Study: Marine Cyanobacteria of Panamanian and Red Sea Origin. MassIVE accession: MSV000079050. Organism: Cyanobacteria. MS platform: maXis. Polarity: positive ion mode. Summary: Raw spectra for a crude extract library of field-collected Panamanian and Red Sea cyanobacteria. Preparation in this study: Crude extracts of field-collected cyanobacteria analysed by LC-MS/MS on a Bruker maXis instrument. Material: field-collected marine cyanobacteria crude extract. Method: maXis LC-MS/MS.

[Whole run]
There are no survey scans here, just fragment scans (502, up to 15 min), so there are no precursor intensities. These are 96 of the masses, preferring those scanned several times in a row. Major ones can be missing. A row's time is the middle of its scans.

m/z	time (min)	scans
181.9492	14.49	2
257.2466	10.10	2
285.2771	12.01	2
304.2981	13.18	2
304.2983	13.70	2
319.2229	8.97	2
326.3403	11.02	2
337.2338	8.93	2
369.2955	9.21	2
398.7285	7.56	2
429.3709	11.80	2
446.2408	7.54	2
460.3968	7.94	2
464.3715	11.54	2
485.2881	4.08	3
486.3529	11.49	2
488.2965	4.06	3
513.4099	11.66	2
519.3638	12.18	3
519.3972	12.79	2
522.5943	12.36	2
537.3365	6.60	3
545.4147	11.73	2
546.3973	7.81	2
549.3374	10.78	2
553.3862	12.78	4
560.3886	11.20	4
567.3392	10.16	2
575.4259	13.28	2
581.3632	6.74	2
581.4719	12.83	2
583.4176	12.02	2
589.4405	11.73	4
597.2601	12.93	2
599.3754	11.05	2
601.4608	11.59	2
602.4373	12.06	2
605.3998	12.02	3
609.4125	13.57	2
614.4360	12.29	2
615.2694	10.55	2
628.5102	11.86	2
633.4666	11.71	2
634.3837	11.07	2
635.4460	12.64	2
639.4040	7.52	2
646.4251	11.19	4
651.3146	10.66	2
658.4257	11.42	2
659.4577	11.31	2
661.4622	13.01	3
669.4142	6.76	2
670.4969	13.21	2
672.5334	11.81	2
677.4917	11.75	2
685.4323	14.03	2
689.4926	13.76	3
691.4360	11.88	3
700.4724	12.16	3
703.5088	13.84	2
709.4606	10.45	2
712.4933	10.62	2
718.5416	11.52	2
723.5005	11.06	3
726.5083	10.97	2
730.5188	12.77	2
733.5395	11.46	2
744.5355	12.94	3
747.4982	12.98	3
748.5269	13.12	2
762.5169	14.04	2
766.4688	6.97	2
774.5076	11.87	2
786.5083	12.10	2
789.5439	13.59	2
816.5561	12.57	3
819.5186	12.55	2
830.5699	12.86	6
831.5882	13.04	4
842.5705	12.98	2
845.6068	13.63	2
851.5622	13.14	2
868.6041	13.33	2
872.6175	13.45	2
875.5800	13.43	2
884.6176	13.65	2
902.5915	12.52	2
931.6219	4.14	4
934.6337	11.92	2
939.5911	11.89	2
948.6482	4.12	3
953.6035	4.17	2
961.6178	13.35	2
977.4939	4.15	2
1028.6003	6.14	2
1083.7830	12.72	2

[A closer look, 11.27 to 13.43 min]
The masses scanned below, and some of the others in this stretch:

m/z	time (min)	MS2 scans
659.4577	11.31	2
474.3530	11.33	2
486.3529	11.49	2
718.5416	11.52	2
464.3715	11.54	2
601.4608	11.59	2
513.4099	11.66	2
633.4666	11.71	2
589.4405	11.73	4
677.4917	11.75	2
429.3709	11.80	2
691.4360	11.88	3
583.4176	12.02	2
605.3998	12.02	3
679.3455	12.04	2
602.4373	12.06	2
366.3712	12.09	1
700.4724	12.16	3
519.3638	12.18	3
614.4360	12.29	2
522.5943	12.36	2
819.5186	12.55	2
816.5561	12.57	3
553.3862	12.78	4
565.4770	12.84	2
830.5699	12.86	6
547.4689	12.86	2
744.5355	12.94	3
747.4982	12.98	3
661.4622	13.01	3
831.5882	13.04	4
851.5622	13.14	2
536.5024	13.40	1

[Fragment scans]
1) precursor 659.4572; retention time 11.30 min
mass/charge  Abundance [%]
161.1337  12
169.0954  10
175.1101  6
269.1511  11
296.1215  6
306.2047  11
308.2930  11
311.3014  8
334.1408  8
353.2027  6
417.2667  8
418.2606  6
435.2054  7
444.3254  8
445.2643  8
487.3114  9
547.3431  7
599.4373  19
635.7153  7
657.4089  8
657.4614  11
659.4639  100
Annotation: Tentative composition C36H64N2NaO7+. A better scan would help confirm this. Estimated probability 0.74.
Peak assignments: m/z 161.1337 C12H17+; m/z 417.2667 C25H37O5+; m/z 435.2054 C20H32N2NaO7+; m/z 444.3254 C22H47NNaO6+; m/z 445.2643 C23H38N2NaO5+; m/z 487.3114 C26H44N2NaO5+; m/z 599.4373 C34H60N2NaO5+; m/z 659.4639 C36H64N2NaO7+ (precursor)

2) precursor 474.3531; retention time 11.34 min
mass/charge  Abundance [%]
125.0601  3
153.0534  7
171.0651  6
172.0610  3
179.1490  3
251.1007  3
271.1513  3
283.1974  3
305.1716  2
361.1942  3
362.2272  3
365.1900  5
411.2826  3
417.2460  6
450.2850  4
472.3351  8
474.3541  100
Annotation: Tentative composition C29H48NO4+. A better scan would help confirm this.

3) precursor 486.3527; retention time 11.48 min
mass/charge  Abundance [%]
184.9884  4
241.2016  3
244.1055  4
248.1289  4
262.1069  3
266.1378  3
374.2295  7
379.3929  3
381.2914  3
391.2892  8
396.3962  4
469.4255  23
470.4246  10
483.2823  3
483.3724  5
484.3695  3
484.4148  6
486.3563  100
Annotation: Tentative composition C28H49NNaO4+. Another ion of the same compound would help confirm this.

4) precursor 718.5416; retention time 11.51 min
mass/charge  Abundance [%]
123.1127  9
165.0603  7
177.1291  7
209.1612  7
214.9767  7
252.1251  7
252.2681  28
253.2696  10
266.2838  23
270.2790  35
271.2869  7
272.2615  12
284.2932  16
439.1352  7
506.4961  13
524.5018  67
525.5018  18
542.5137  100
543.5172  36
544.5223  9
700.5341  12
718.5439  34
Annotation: Tentative composition C39H77NO8P+. A better scan would help confirm this. Estimated probability 0.77.
Peak assignments: m/z 177.1291 C12H17O+; m/z 252.1251 C13H18NO4+; m/z 252.2681 C17H34N+; m/z 266.2838 C18H36N+; m/z 270.2790 C17H36NO+; m/z 284.2932 C18H38NO+; m/z 506.4961 C33H64NO2+; m/z 525.5018 C37H65O+; m/z 542.5137 C33H68NO4+; m/z 700.5341 C39H75NO7P+; m/z 718.5439 C39H77NO8P+ (precursor)

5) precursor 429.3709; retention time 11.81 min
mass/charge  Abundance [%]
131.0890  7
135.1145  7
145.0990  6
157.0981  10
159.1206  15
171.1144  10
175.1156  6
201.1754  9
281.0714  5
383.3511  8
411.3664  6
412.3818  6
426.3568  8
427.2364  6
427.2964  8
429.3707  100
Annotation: Tentative composition C29H49O2+. A better scan would help confirm this.

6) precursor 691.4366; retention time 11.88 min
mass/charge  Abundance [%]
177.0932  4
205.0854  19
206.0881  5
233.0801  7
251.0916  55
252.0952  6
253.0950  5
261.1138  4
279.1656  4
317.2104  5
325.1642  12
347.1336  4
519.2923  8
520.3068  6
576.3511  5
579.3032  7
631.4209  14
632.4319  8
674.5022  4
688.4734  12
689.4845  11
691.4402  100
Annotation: Tentative composition C37H64NaO10+. Estimated probability 0.59.
Peak assignments: m/z 261.1138 C15H17O4+; m/z 519.2923 C27H44NaO8+; m/z 691.4402 C37H64NaO10+ (precursor)

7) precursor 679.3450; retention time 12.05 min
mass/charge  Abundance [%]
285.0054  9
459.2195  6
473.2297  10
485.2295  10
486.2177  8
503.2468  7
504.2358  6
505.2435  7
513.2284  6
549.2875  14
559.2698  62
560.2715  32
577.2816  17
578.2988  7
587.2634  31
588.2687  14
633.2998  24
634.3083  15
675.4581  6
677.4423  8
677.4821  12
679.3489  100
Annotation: Tentative composition C40H47N4O6+. Estimated probability 0.58.
Peak assignments: m/z 513.2284 C32H33O6+; m/z 559.2698 C35H35N4O3+; m/z 577.2816 C35H37N4O4+; m/z 578.2988 C36H40N3O4+; m/z 633.2998 C39H41N2O6+; m/z 679.3489 C40H47N4O6+ (precursor)

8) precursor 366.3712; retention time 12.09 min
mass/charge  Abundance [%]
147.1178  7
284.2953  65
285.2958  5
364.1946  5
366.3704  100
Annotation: Ion C24H48NO+, likely [M+H]+ of C24H47NO; structure open. Estimated probability 0.96.
Peak assignments: m/z 147.1178 C11H15+; m/z 284.2953 C18H38NO+; m/z 366.3704 C24H48NO+ (precursor)
Possible structures for C24H47NO [M+H]+ (probability): N-cyclohexyloctadecanamide, CCCCCCCCCCCCCCCCCC(=O)NC1CCCCC1: 0.46; other: 0.54

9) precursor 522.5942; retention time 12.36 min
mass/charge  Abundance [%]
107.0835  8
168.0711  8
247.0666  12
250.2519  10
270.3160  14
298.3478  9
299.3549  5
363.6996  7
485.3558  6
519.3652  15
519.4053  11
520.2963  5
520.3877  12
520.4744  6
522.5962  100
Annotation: Tentative composition C36H76N+. The call may need more than this one scan.

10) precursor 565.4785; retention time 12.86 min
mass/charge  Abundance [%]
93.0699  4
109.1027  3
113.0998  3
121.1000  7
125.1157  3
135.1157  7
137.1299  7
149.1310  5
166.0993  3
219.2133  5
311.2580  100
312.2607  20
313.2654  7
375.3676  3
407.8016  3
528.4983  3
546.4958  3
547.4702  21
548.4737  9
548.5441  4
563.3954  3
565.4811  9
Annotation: Ion C35H65O5+, likely [M+H]+ of C35H64O5; structure open. Estimated probability 0.97. Class: Glycerolipids.
Peak assignments: m/z 121.1000 C9H13+; m/z 135.1157 C10H15+; m/z 149.1310 C11H17+; m/z 219.2133 C16H27+; m/z 311.2580 C19H35O3+; m/z 547.4702 C35H63O4+; m/z 565.4811 C35H65O5+ (precursor)

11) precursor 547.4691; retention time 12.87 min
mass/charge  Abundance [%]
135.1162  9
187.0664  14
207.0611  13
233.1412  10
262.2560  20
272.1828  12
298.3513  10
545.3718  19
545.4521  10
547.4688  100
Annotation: Tentative composition C35H63O4+. Another ion of the same compound would help confirm this.

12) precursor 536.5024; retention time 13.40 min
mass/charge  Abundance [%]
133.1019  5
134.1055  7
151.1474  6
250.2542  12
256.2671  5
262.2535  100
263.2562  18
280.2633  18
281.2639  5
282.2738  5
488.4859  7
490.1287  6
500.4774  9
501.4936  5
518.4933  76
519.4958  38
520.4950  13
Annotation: Ion C34H66NO3+, likely [M+H]+ of C34H65NO3; structure open. Estimated probability 0.99. Class: Sphingolipids.
Peak assignments: m/z 133.1019 C10H13+; m/z 151.1474 C11H19+; m/z 250.2542 C17H32N+; m/z 262.2535 C18H32N+; m/z 280.2633 C18H34NO+; m/z 488.4859 C33H62NO+; m/z 500.4774 C34H62NO+; m/z 518.4933 C34H64NO2+

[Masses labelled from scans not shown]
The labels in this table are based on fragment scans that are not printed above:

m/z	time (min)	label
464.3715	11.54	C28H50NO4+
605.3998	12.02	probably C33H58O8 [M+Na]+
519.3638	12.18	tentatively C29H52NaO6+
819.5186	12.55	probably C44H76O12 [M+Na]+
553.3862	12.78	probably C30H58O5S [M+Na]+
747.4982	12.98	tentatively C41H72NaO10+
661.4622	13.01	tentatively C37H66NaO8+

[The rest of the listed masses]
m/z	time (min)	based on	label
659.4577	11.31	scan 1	tentatively C36H64N2NaO7+
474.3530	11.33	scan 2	tentatively C29H48NO4+
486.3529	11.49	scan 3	tentatively C28H49NNaO4+
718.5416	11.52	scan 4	tentatively C39H77NO8P+
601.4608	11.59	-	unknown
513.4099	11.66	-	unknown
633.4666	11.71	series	likely an ethoxylated polymer, one of a series 44.026 Da apart in neutral mass
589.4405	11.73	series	likely an ethoxylated polymer, one of a series 44.026 Da apart in neutral mass
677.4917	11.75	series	likely an ethoxylated polymer, one of a series 44.026 Da apart in neutral mass
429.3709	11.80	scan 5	tentatively C29H49O2+
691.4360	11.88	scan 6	tentatively C37H64NaO10+
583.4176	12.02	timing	probably [M+H]+ of the molecule that gives 605.3998 (C33H58O8)
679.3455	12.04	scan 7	tentatively C40H47N4O6+
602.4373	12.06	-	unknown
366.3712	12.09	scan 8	probably C24H47NO [M+H]+
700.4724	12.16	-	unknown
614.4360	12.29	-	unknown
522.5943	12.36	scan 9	tentatively C36H76N+
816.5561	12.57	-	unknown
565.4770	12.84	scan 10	probably C35H64O5 [M+H]+
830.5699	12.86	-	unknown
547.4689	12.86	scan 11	tentatively C35H63O4+
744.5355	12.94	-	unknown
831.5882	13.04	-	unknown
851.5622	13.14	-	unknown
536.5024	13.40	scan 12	probably C34H65NO3 [M+H]+

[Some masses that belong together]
- At 12.02 min, 2 masses probably come from one molecule, C33H58O8: 605.3998 [M+Na]+ and 583.4176 [M+H]+.